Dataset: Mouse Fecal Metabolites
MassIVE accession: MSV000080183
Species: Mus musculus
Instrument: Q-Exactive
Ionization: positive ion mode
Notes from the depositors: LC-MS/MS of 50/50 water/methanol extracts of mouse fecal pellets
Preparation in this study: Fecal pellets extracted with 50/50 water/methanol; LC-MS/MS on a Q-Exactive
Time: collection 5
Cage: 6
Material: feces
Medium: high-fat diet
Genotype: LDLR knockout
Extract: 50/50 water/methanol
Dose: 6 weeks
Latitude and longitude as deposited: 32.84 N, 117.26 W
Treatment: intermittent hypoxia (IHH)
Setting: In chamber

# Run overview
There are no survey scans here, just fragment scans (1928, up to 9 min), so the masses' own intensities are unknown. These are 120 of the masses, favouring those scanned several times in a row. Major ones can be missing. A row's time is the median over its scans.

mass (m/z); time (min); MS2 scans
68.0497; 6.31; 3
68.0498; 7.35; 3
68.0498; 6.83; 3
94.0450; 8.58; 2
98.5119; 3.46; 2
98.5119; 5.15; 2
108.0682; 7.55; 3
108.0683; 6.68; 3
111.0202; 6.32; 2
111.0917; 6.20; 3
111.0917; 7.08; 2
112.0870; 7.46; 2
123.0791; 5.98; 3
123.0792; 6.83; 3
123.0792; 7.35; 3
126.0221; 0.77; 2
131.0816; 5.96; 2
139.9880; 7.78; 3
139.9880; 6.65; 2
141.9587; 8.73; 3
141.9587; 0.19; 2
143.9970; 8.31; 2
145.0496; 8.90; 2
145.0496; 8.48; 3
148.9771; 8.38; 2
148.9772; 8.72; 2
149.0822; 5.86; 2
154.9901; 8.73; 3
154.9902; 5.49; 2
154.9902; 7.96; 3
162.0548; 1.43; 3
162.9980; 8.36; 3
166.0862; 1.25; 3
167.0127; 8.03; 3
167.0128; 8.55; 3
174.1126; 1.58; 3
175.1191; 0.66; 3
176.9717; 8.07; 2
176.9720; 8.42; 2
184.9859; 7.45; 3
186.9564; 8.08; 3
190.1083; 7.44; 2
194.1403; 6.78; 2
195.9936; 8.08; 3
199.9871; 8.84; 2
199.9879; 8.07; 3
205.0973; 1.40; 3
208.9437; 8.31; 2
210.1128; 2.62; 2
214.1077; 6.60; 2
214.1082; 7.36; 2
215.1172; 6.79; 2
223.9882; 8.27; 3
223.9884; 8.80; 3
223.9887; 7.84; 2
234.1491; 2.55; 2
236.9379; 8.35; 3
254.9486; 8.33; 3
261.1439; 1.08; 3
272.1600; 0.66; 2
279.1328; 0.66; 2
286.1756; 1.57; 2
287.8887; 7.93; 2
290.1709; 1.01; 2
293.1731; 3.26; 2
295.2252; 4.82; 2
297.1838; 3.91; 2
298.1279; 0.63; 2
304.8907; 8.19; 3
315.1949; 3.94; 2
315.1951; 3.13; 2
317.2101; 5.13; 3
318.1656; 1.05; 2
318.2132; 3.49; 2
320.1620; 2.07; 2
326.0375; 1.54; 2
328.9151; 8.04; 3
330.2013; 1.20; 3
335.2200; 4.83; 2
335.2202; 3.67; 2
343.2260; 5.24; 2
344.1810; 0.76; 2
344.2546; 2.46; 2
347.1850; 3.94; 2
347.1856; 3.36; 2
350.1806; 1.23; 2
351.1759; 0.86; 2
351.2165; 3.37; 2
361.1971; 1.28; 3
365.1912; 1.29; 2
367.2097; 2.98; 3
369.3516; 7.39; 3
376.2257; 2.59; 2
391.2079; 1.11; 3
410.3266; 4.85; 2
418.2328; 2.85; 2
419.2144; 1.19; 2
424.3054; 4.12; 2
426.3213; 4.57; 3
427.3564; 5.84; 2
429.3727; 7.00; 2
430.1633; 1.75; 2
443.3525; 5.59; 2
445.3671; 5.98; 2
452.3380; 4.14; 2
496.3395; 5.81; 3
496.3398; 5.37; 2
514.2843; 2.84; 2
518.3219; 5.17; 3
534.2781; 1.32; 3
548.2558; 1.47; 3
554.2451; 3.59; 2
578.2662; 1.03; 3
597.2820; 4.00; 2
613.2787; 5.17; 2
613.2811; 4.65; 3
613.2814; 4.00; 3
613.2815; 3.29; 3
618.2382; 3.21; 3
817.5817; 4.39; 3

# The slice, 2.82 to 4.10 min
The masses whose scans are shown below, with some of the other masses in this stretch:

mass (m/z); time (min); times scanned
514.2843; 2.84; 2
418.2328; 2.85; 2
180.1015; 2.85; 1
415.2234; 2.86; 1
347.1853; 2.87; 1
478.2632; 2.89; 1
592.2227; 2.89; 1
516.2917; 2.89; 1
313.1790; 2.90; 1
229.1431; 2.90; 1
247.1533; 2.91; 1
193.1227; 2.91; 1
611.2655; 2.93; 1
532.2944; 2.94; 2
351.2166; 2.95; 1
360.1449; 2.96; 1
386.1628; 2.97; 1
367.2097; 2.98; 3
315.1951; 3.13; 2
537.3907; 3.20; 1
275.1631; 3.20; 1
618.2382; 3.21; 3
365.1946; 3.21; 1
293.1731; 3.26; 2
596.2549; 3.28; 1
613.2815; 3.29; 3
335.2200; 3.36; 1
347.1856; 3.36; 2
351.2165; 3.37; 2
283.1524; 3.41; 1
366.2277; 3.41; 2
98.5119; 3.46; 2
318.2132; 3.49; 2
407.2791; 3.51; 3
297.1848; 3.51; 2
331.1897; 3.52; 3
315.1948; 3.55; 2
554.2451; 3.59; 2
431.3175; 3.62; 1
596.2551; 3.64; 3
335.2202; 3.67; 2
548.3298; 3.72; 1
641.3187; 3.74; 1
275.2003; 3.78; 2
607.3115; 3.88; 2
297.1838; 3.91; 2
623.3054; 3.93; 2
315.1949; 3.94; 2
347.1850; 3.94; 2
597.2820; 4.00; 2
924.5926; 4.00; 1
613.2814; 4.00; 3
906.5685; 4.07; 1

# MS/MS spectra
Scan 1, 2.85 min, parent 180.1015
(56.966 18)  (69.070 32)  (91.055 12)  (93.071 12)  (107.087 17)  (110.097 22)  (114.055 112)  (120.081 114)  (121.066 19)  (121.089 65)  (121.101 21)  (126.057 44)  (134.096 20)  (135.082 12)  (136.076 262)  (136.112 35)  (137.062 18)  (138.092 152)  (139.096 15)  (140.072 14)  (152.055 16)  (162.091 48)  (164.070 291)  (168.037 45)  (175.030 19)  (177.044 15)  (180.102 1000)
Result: Composition C10H14NO2+; not identified further. May be an in-source fragment.
Peaks:
- 180.102 precursor
- 164.070 C9H10NO2+ (loss of CH4)
- 162.091 C10H12NO+ (loss of H2O)
- 140.072 C7H10NO2+ (loss of C3H4)
- 138.092 C8H12NO+ (loss of C2H2O)
- 136.112 C9H14N+ (loss of CO2)
- 136.076 C8H10NO+ (loss of C2H4O)
- 134.096 C9H12N+ (loss of CH2O2)
- 121.101 C9H13+ (loss of CHNO2)
- 120.081 C8H10N+ (loss of C2H4O2)
- 114.055 C5H8NO2+ (loss of C5H6)
- 110.097 C7H12N+ (loss of C3H2O2)
- 107.087 C8H11+ (loss of C2H3NO2)
- 93.071 C7H9+ (loss of C3H5NO2)
- 91.055 C7H7+ (loss of C3H7NO2)
- 69.070 C5H9+ (loss of C5H5NO2)

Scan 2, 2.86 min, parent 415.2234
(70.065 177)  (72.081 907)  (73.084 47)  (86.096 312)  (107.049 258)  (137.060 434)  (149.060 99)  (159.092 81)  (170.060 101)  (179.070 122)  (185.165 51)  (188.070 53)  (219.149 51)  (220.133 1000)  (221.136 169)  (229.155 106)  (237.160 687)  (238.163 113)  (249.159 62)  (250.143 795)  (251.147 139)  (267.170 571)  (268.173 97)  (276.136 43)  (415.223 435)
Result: C23H31N2O5+; most likely C23H30N2O5 as [M+H]+. No structure assigned.
Structure candidates for C23H30N2O5 [M+H]+, most likely first:
- COc1cc(CCC(=O)NCCCCNC(=O)CCc2ccc(O)cc2)ccc1O (in silico) 21%
- something else 79%
Peaks:
- 415.223 precursor
- 267.170 C14H23N2O3+ (loss of C9H8O2)
- 250.143 C14H20NO3+ (loss of C9H11NO2)
- 249.159 C14H21N2O2+ (loss of C9H10O3)
- 237.160 C13H21N2O2+ (loss of C10H10O3)
- 229.155 C11H21N2O3+ (loss of C12H10O2)
- 220.133 C13H18NO2+ (loss of C10H13NO3)
- 219.149 C13H19N2O+ (loss of C10H12O4)
- 188.070 C11H10NO2+
- 185.165 C10H21N2O+
- 179.070 C10H11O3+
- 170.060 C11H8NO+
- 159.092 C10H11N2+
- 149.060 C9H9O2+
- 137.060 C8H9O2+
- 107.049 C7H7O+
- 86.096 C5H12N+
- 72.081 C4H10N+
- 70.065 C4H8N+

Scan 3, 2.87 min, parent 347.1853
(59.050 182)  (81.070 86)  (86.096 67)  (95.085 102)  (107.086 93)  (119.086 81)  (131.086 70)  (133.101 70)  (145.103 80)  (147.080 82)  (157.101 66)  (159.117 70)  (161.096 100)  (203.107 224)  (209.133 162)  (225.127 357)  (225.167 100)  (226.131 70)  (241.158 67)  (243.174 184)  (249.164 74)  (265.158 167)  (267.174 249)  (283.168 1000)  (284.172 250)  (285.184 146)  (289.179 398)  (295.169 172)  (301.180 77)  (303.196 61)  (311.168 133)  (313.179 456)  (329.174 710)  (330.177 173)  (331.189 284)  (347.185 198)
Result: Composition C20H27O5+; not identified further.
Peaks:
- 347.185 precursor
- 329.174 C20H25O4+ (loss of H2O)
- 303.196 C19H27O3+ (loss of CO2)
- 301.180 C19H25O3+ (loss of CH2O2)
- 289.179 C18H25O3+ (loss of C2H2O2)
- 285.184 C19H25O2+ (loss of CH2O3)
- 283.168 C19H23O2+ (loss of CH2O2 + H2O)
- 267.174 C19H23O+ (loss of CH4O4)
- 265.158 C19H21O+
- 249.164 C19H21+
- 243.174 C17H23O+ (loss of C3H4O4)
- 241.158 C17H21O+ (loss of C3H6O4)
- 225.127 C16H17O+ (loss of C4H10O4)
- 209.133 C16H17+ (loss of C4H10O5)
- 203.107 C13H15O2+ (loss of C7H12O3)
- 161.096 C11H13O+ (loss of C9H14O4)
- 159.117 C12H15+ (loss of C8H12O5)
- 157.101 C12H13+ (loss of C8H14O5)
- 147.080 C10H11O+
- 133.101 C10H13+
- 131.086 C10H11+
- 119.086 C9H11+
- 107.086 C8H11+
- 95.085 C7H11+
- 81.070 C6H9+
- 59.050 C3H7O+

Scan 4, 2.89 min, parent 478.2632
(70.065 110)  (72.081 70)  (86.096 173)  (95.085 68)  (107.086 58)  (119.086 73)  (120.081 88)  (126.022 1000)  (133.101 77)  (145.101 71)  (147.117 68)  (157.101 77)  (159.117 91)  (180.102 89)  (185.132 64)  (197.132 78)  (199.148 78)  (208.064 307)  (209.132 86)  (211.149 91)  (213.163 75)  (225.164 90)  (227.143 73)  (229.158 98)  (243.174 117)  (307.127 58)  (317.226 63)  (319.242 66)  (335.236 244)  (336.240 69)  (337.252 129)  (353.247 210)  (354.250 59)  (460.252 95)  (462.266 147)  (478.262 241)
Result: Composition C26H40NO5S+; not identified further.
Peaks:
- 478.262 precursor
- 460.252 C26H38NO4S+ (loss of H2O)
- 353.247 C24H33O2+ (loss of C2H7NO3S)
- 337.252 C24H33O+ (loss of C2H7NO4S)
- 335.236 C24H31O+
- 319.242 C24H31+
- 317.226 C24H29+
- 243.174 C17H23O+
- 229.158 C16H21O+
- 227.143 C16H19O+
- 225.164 C17H21+
- 213.163 C16H21+
- 211.149 C16H19+
- 209.132 C16H17+
- 208.064 C7H14NO4S+
- 199.148 C15H19+
- 197.132 C15H17+
- 185.132 C14H17+
- 180.102 C10H14NO2+
- 159.117 C12H15+
- 157.101 C12H13+
- 147.117 C11H15+
- 145.101 C11H13+
- 133.101 C10H13+
- 126.022 C2H8NO3S+
- 120.081 C8H10N+
- 119.086 C9H11+
- 107.086 C8H11+
- 95.085 C7H11+
- 86.096 C5H12N+
- 72.081 C4H10N+
- 70.065 C4H8N+

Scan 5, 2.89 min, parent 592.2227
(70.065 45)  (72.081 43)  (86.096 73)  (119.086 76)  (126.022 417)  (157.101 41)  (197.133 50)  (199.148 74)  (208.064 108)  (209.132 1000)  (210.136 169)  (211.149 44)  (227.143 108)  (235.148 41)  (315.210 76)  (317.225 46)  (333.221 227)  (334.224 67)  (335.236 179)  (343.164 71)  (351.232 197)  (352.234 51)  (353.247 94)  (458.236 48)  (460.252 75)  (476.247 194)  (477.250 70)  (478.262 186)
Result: Composition C26H42NO10S2+; not identified further.
Peaks:
- 478.262 C22H40NO10+ (loss of C4H2S2)
- 353.247 C24H33O2+
- 351.232 C24H31O2+
- 335.236 C24H31O+
- 333.221 C24H29O+
- 317.225 C24H29+
- 315.210 C24H27+
- 235.148 C18H19+
- 227.143 C16H19O+
- 211.149 C16H19+
- 209.132 C16H17+
- 208.064 C7H14NO4S+
- 199.148 C15H19+
- 197.133 C15H17+
- 157.101 C12H13+
- 126.022 C2H8NO3S+
- 119.086 C9H11+
- 86.096 C5H12N+
- 72.081 C4H10N+
- 70.065 C4H8N+

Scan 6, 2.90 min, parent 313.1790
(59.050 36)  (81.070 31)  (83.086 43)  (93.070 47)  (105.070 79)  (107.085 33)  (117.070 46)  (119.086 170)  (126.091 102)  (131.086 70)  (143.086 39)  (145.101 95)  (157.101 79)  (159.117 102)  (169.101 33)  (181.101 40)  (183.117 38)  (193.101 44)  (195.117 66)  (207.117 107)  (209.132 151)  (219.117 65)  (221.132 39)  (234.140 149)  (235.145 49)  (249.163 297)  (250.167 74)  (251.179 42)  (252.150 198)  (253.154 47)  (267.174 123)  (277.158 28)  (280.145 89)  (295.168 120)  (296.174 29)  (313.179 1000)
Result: Composition C20H25O3+; not identified further.
Peaks:
- 313.179 precursor
- 295.168 C20H23O2+ (loss of H2O)
- 277.158 C20H21O+ (loss of 2 H2O)
- 267.174 C19H23O+ (loss of CH2O2)
- 251.179 C19H23+ (loss of CH2O3)
- 249.163 C19H21+ (loss of CH2O2 + H2O)
- 221.132 C17H17+ (loss of C3H8O3)
- 219.117 C17H15+
- 209.132 C16H17+ (loss of C4H8O3)
- 207.117 C16H15+ (loss of C4H10O3)
- 195.117 C15H15+ (loss of C5H10O3)
- 193.101 C15H13+ (loss of C5H12O3)
- 183.117 C14H15+ (loss of C6H10O3)
- 181.101 C14H13+ (loss of C6H12O3)
- 169.101 C13H13+ (loss of C7H12O3)
- 159.117 C12H15+ (loss of C8H10O3)
- 157.101 C12H13+ (loss of C8H12O3)
- 145.101 C11H13+ (loss of C9H12O3)
- 143.086 C11H11+ (loss of C9H14O3)
- 131.086 C10H11+ (loss of C10H14O3)
- 119.086 C9H11+ (loss of C11H14O3)
- 117.070 C9H9+ (loss of C11H16O3)
- 107.085 C8H11+
- 105.070 C8H9+
- 93.070 C7H9+
- 83.086 C6H11+
- 81.070 C6H9+
- 59.050 C3H7O+

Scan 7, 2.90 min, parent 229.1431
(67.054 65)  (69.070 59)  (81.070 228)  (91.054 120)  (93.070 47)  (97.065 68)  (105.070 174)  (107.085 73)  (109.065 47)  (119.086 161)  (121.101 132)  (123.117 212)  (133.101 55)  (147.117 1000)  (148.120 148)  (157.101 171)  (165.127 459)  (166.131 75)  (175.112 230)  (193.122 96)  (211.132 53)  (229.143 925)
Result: Composition C12H21O4+; not identified further.
Peaks:
- 229.143 precursor
- 211.132 C12H19O3+ (loss of H2O)
- 193.122 C12H17O2+ (loss of 2 H2O)
- 175.112 C12H15O+ (loss of 3 H2O)
- 165.127 C11H17O+ (loss of CH2O2 + H2O)
- 157.101 C12H13+
- 147.117 C11H15+
- 133.101 C10H13+
- 123.117 C9H15+ (loss of C3H6O4)
- 121.101 C9H13+ (loss of C3H8O4)
- 119.086 C9H11+
- 109.065 C7H9O+ (loss of C5H12O3)
- 107.085 C8H11+ (loss of C4H10O4)
- 105.070 C8H9+
- 97.065 C6H9O+ (loss of C6H12O3)
- 93.070 C7H9+ (loss of C5H12O4)
- 91.054 C7H7+
- 81.070 C6H9+ (loss of C6H12O4)
- 69.070 C5H9+ (loss of C7H12O4)
- 67.054 C5H7+ (loss of C7H14O4)

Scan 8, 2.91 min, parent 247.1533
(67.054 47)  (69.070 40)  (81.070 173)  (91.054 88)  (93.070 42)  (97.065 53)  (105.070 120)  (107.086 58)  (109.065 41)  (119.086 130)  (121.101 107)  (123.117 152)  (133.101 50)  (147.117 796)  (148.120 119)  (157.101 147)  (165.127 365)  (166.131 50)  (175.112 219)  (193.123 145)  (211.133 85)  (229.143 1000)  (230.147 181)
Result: C12H23O5+; most likely C12H22O5 as [M+H]+. No structure assigned.
Structure candidates for C12H22O5 [M+H]+, most likely first:
- 3-hydroxydodecanedioic acid, O=C(O)CCCCCCCCC(O)CC(=O)O 43%
- 6-hydroxydodecanedioic acid, O=C(O)CCCCCC(O)CCCCC(=O)O 8%
- 5-hydroxydodecanedioic acid, O=C(O)CCCCCCC(O)CCCC(=O)O 5%
- something else 44%
Peaks:
- 229.143 C12H21O4+ (loss of H2O)
- 211.133 C12H19O3+ (loss of 2 H2O)
- 193.123 C12H17O2+ (loss of 3 H2O)
- 175.112 C12H15O+
- 165.127 C11H17O+
- 157.101 C12H13+
- 147.117 C11H15+
- 133.101 C10H13+
- 123.117 C9H15+ (loss of C3H8O5)
- 121.101 C9H13+
- 119.086 C9H11+
- 109.065 C7H9O+
- 107.086 C8H11+
- 105.070 C8H9+
- 97.065 C6H9O+ (loss of C6H14O4)
- 93.070 C7H9+
- 91.054 C7H7+
- 81.070 C6H9+ (loss of C6H14O5)
- 69.070 C5H9+ (loss of C7H14O5)
- 67.054 C5H7+ (loss of C7H16O5)

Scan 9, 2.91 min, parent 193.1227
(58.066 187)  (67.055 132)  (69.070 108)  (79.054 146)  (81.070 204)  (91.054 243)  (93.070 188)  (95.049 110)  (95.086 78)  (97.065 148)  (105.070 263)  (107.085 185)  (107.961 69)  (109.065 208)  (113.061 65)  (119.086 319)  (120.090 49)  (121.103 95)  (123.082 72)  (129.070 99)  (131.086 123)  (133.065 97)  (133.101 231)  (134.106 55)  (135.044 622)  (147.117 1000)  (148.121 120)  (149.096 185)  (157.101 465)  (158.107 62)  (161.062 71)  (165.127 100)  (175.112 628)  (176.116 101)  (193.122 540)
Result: Composition C12H17O2+; not identified further. May be an in-source fragment.
Peaks:
- 193.122 precursor
- 175.112 C12H15O+ (loss of H2O)
- 165.127 C11H17O+ (loss of CO)
- 157.101 C12H13+ (loss of 2 H2O)
- 149.096 C10H13O+ (loss of C2H4O)
- 147.117 C11H15+ (loss of CH2O2)
- 135.044 C8H7O2+ (loss of C4H10)
- 133.101 C10H13+ (loss of C2H4O2)
- 133.065 C9H9O+ (loss of C3H8O)
- 131.086 C10H11+ (loss of C2H6O2)
- 129.070 C10H9+
- 119.086 C9H11+ (loss of C3H6O2)
- 113.061 C6H9O2+ (loss of C6H8)
- 109.065 C7H9O+ (loss of C5H8O)
- 107.085 C8H11+ (loss of C4H6O2)
- 105.070 C8H9+ (loss of C4H8O2)
- 97.065 C6H9O+ (loss of C6H8O)
- 95.086 C7H11+ (loss of C5H6O2)
- 95.049 C6H7O+ (loss of C6H10O)
- 93.070 C7H9+ (loss of C5H8O2)
- 91.054 C7H7+ (loss of C5H10O2)
- 81.070 C6H9+ (loss of C6H8O2)
- 79.054 C6H7+ (loss of C6H10O2)
- 69.070 C5H9+ (loss of C7H8O2)
- 67.055 C5H7+ (loss of C7H10O2)

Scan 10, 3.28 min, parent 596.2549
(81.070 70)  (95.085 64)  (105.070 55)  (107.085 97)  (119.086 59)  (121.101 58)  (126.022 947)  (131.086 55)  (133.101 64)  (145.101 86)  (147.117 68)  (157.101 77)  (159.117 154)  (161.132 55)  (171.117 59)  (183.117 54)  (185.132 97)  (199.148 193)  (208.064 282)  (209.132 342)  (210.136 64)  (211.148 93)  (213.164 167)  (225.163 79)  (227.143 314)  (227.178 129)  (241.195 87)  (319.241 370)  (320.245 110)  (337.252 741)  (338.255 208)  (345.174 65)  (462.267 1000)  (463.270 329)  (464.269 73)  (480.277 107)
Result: Tentatively 3-Sulfocholyltaurine, CC(CCC(=O)NCCS(=O)(=O)O)C1CCC2C3C(O)CC4CC(OS(=O)(=O)O)CCC4(C)C3CC(O)C12C or a related isomer (C26H45NO10S2, [M+H]+).
Structure candidates for C26H45NO10S2 [M+H]+, most likely first:
- 3-Sulfocholyltaurine, CC(CCC(=O)NCCS(=O)(=O)O)C1CCC2C3C(O)CC4CC(OS(=O)(=O)O)CCC4(C)C3CC(O)C12C 40%
- CC(CCC(=O)NCCS(=O)(=O)O)C1CCC2C3C(OS(=O)(=O)O)CC4CC(O)CCC4(C)C3CC(O)C12C 13%
- CC(CCC(=O)NCCS(=O)(=O)O)C1CCC2C3C(OS(=O)(=O)O)C(O)C4CC(O)CCC4(C)C3CCC12C 6%
- something else 41%
Peaks:
- 337.252 C24H33O+
- 319.241 C24H31+
- 241.195 C18H25+
- 227.178 C17H23+
- 227.143 C16H19O+
- 225.163 C17H21+
- 213.164 C16H21+
- 211.148 C16H19+
- 209.132 C16H17+
- 208.064 C7H14NO4S+
- 199.148 C15H19+
- 185.132 C14H17+
- 183.117 C14H15+
- 171.117 C13H15+
- 161.132 C12H17+
- 159.117 C12H15+
- 157.101 C12H13+
- 147.117 C11H15+
- 145.101 C11H13+
- 133.101 C10H13+
- 131.086 C10H11+
- 126.022 C2H8NO3S+
- 121.101 C9H13+
- 119.086 C9H11+
- 107.085 C8H11+
- 105.070 C8H9+
- 95.085 C7H11+
- 81.070 C6H9+

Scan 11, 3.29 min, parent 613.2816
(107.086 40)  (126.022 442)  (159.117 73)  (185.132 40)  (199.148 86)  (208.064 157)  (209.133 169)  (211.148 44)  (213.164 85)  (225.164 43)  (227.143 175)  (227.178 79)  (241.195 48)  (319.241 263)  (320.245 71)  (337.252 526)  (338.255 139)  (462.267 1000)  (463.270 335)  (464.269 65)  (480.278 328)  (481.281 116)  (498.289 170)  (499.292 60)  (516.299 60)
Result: Tentatively 3-Sulfocholyltaurine, CC(CCC(=O)NCCS(=O)(=O)O)C1CCC2C3C(O)CC4CC(OS(=O)(=O)O)CCC4(C)C3CC(O)C12C or a related isomer (C26H45NO10S2, [M+NH4]+).
Structure candidates for C26H45NO10S2 [M+NH4]+, most likely first:
- 3-Sulfocholyltaurine, CC(CCC(=O)NCCS(=O)(=O)O)C1CCC2C3C(O)CC4CC(OS(=O)(=O)O)CCC4(C)C3CC(O)C12C 28%
- CC(CCC(=O)NCCS(=O)(=O)O)C1CCC2C3C(OS(=O)(=O)O)CC4CC(O)CCC4(C)C3CC(O)C12C 14%
- CC(CCC(=O)NCCS(=O)(=O)O)C1CCC2C3C(O)CC4CC(O)CCC4(C)C3CC(OS(=O)(=O)O)C12C (in silico) 3%
- something else 55%
Peaks:
- 516.299 C26H46NO7S+ (loss of H3NO3S)
- 498.289 C23H48NO6S2+ (loss of C3HNO4)
- 464.269 C22H42NO7S+ (loss of C4H7NO3S)
- 241.195 C18H25+
- 227.178 C17H23+
- 227.143 C16H19O+
- 225.164 C17H21+
- 213.164 C16H21+
- 211.148 C16H19+
- 208.064 C7H14NO4S+
- 199.148 C15H19+
- 185.132 C14H17+
- 159.117 C12H15+
- 126.022 C2H8NO3S+
- 107.086 C8H11+

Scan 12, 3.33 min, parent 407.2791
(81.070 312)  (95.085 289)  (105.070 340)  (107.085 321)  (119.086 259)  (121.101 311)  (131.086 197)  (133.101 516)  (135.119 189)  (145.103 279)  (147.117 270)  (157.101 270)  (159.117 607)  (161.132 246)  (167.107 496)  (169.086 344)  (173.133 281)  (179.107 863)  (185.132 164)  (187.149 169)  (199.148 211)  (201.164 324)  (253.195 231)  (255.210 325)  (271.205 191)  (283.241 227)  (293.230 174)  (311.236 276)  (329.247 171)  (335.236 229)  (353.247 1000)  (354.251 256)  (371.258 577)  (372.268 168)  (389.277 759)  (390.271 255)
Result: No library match. No confident formula. Neutral losses: 2 H2O to 371.258, 3 H2O to 353.247. Small ions: 173.133 C13H17+, 161.132 C12H17+, 159.117 C12H15+, 157.101 C12H13+, 147.117 C11H15+, 133.101 C10H13+, 131.086 C10H11+, 121.101 C9H13+, 119.086 C9H11+, 107.085 C8H11+, 105.070 C8H9+, 95.085 C7H11+, 81.070 C6H9+.

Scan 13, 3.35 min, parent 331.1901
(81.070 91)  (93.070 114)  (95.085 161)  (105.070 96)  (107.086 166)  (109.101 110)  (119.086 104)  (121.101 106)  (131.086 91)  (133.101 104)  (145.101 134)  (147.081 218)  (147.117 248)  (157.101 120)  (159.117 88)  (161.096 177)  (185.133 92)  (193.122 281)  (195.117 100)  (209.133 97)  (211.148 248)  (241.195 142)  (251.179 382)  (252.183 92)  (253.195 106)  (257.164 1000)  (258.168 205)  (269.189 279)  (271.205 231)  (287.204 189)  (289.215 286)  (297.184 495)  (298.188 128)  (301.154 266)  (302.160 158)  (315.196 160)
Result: Composition C20H27O4+; not identified further.
Peaks:
- 269.189 C19H25O+ (loss of CH2O3)
- 253.195 C19H25+ (loss of CH2O4)
- 251.179 C19H23+ (loss of CH4O4)
- 241.195 C18H25+ (loss of C2H2O4)
- 211.148 C16H19+ (loss of C4H8O4)
- 209.133 C16H17+ (loss of C4H10O4)
- 195.117 C15H15+ (loss of C5H12O4)
- 193.122 C12H17O2+ (loss of C8H10O2)
- 185.133 C14H17+ (loss of C6H10O4)
- 161.096 C11H13O+ (loss of C9H14O3)
- 159.117 C12H15+ (loss of C8H12O4)
- 157.101 C12H13+ (loss of C8H14O4)
- 147.117 C11H15+ (loss of C9H12O4)
- 147.081 C10H11O+ (loss of C10H16O3)
- 145.101 C11H13+ (loss of C9H14O4)
- 133.101 C10H13+ (loss of C10H14O4)
- 131.086 C10H11+
- 121.101 C9H13+
- 119.086 C9H11+
- 109.101 C8H13+
- 107.086 C8H11+
- 105.070 C8H9+
- 95.085 C7H11+
- 93.070 C7H9+
- 81.070 C6H9+

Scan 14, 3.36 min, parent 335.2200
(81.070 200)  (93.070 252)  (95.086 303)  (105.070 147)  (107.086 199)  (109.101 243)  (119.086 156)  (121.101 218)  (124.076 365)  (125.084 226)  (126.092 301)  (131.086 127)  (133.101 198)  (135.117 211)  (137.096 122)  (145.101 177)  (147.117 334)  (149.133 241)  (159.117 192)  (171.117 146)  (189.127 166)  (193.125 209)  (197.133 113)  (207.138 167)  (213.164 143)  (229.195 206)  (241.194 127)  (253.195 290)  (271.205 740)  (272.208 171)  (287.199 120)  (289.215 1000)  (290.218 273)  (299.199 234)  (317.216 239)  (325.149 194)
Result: C20H31O4+; most likely C20H30O4 as [M+H]+. No structure assigned.
Structure candidates for C20H30O4 [M+H]+, most likely first:
- C=CC1(C)CC(O)C2(CCC3C(C)(C(=O)O)CCCC3(C)C2=O)C1 26%
- CC1(C(=O)O)CCCC2(C)C3CCC4CC3(CCC12)CC4C(=O)O 14%
- Agathic acid, C=C1CCC2C(C)(C(=O)O)CCCC2(C)C1CCC(C)=CC(=O)O 14%
- something else 46%
Peaks:
- 299.199 C20H27O2+ (loss of 2 H2O)
- 289.215 C19H29O2+ (loss of CH2O2)
- 287.199 C19H27O2+ (loss of CH4O2)
- 271.205 C19H27O+ (loss of CH2O2 + H2O)
- 253.195 C19H25+
- 241.194 C18H25+ (loss of C2H6O4)
- 229.195 C17H25+ (loss of C3H6O4)
- 213.164 C16H21+ (loss of C4H10O4)
- 207.138 C13H19O2+ (loss of C7H12O2)
- 189.127 C13H17O+ (loss of C7H14O3)
- 171.117 C13H15+ (loss of C7H16O4)
- 159.117 C12H15+ (loss of C8H16O4)
- 149.133 C11H17+ (loss of C9H14O4)
- 147.117 C11H15+ (loss of C9H16O4)
- 145.101 C11H13+ (loss of C9H18O4)
- 137.096 C9H13O+ (loss of C11H18O3)
- 135.117 C10H15+
- 133.101 C10H13+
- 131.086 C10H11+
- 121.101 C9H13+
- 119.086 C9H11+
- 109.101 C8H13+
- 107.086 C8H11+
- 105.070 C8H9+
- 95.086 C7H11+
- 93.070 C7H9+
- 81.070 C6H9+

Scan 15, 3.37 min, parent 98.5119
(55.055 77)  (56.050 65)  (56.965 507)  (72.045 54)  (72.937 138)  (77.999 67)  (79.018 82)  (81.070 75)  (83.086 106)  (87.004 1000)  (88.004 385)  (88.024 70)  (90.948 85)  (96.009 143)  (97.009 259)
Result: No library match. No confident formula.

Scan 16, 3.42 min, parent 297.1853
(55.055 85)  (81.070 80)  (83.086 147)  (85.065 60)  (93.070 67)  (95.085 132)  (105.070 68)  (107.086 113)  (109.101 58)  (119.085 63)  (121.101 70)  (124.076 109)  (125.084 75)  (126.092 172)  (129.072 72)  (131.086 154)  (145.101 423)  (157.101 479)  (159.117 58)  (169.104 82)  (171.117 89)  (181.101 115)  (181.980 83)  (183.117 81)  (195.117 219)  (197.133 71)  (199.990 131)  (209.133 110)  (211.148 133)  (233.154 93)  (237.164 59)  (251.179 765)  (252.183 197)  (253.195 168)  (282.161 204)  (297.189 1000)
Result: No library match. No confident formula. Neutral losses: CO2 to 253.195, CH2O2 to 251.179. Small ions: 171.117 C13H15+, 159.117 C12H15+, 157.101 C12H13+, 145.101 C11H13+, 131.086 C10H11+, 121.101 C9H13+, 119.085 C9H11+, 109.101 C8H13+, 107.086 C8H11+, 105.070 C8H9+, 95.085 C7H11+, 93.070 C7H9+, 83.086 C6H11+, 81.070 C6H9+, 55.055 C4H7+.

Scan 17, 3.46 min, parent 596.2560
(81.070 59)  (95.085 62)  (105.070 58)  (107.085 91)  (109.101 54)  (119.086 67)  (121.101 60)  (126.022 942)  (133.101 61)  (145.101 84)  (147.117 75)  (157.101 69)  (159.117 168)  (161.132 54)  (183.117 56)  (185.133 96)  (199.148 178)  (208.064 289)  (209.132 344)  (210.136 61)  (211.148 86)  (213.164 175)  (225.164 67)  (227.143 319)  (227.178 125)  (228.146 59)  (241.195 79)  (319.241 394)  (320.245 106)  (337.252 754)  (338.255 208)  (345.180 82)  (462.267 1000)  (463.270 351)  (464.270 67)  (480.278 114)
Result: Tentatively 3-Sulfocholyltaurine, CC(CCC(=O)NCCS(=O)(=O)O)C1CCC2C3C(O)CC4CC(OS(=O)(=O)O)CCC4(C)C3CC(O)C12C or a related isomer (C26H45NO10S2, [M+H]+).
Structure candidates for C26H45NO10S2 [M+H]+, most likely first:
- 3-Sulfocholyltaurine, CC(CCC(=O)NCCS(=O)(=O)O)C1CCC2C3C(O)CC4CC(OS(=O)(=O)O)CCC4(C)C3CC(O)C12C 40%
- CC(CCC(=O)NCCS(=O)(=O)O)C1CCC2C3C(OS(=O)(=O)O)CC4CC(O)CCC4(C)C3CC(O)C12C 13%
- CC(CCC(=O)NCCS(=O)(=O)O)C1CCC2C3C(OS(=O)(=O)O)C(O)C4CC(O)CCC4(C)C3CCC12C 6%
- something else 41%
Peaks:
- 337.252 C24H33O+
- 319.241 C24H31+
- 241.195 C18H25+
- 227.178 C17H23+
- 227.143 C16H19O+
- 225.164 C17H21+
- 213.164 C16H21+
- 211.148 C16H19+
- 209.132 C16H17+
- 208.064 C7H14NO4S+
- 199.148 C15H19+
- 185.133 C14H17+
- 183.117 C14H15+
- 161.132 C12H17+
- 159.117 C12H15+
- 157.101 C12H13+
- 147.117 C11H15+
- 145.101 C11H13+
- 133.101 C10H13+
- 126.022 C2H8NO3S+
- 121.101 C9H13+
- 119.086 C9H11+
- 109.101 C8H13+
- 107.085 C8H11+
- 105.070 C8H9+
- 95.085 C7H11+
- 81.070 C6H9+

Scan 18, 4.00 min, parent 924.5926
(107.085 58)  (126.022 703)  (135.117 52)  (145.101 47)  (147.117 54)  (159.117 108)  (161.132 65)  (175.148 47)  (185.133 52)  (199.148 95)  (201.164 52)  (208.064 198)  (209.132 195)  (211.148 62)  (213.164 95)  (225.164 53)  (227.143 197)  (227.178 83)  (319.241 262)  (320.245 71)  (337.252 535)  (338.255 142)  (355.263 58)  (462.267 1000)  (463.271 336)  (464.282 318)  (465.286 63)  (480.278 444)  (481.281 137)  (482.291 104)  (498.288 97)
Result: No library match. No confident formula. Small ions: 161.132 C12H17+, 159.117 C12H15+, 147.117 C11H15+, 135.117 C10H15+, 107.085 C8H11+.

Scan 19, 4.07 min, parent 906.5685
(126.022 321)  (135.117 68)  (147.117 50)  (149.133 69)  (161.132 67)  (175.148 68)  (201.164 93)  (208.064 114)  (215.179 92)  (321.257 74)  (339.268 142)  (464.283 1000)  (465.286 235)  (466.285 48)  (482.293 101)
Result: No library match. No confident formula. Small ions: 161.132 C12H17+, 149.133 C11H17+, 135.117 C10H15+.

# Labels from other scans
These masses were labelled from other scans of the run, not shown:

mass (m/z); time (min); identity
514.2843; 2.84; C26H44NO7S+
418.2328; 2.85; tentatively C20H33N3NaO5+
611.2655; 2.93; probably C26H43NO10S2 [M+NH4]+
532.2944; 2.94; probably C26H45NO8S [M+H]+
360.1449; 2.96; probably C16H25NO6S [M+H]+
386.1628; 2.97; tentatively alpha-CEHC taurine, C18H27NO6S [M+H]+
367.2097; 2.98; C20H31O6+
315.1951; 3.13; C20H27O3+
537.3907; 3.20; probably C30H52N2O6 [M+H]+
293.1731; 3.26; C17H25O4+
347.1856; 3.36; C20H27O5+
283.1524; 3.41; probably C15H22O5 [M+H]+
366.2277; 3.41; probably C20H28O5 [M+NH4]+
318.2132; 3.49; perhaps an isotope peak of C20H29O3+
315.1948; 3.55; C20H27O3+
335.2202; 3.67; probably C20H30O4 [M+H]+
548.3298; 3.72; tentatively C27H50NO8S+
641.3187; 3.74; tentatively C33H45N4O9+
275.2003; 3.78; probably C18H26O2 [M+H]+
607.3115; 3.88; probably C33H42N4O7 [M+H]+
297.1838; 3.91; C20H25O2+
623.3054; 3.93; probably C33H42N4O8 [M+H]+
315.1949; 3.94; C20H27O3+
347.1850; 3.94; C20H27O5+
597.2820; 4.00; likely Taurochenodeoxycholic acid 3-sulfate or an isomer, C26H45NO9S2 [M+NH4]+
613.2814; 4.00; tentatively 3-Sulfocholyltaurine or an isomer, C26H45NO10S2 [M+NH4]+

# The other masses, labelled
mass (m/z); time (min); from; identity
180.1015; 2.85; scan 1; C10H14NO2+
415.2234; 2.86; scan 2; probably C23H30N2O5 [M+H]+
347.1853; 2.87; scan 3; C20H27O5+
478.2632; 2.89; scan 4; C26H40NO5S+
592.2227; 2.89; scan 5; C26H42NO10S2+
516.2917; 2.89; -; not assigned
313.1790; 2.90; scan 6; C20H25O3+
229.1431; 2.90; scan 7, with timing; probably [M+H-H2O]+ of the molecule that gives 247.1533 (C12H22O5)
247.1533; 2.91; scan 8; probably C12H22O5 [M+H]+
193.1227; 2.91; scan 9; C12H17O2+
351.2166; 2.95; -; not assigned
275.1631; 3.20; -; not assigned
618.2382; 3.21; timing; probably [M+Na]+ of the molecule that gives 613.2815 (tentatively 3-Sulfocholyltaurine or an isomer)
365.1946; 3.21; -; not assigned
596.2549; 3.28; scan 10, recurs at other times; tentatively 3-Sulfocholyltaurine or an isomer, C26H45NO10S2 [M+H]+ (perhaps background, or a peak's tail)
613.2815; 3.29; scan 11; tentatively 3-Sulfocholyltaurine or an isomer, C26H45NO10S2 [M+NH4]+
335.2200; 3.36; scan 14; probably C20H30O4 [M+H]+
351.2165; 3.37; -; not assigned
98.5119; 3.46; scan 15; not assigned
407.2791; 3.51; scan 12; not assigned
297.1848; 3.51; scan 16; not assigned
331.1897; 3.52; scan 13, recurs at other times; C20H27O4+ (perhaps background, or a peak's tail)
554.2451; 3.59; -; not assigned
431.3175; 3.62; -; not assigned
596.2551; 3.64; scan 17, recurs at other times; tentatively 3-Sulfocholyltaurine or an isomer, C26H45NO10S2 [M+H]+ (perhaps background, or a peak's tail)
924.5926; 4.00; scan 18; not assigned
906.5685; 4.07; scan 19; not assigned

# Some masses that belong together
- At 2.91 min, 2 masses probably come from one molecule, C12H22O5: 247.1533 [M+H]+ and 229.1431 [M+H-H2O]+.
- At 3.29 min, 2 masses probably come from one molecule, tentatively 3-Sulfocholyltaurine or an isomer (C26H45NO10S2): 613.2815 [M+NH4]+ and 618.2382 [M+Na]+.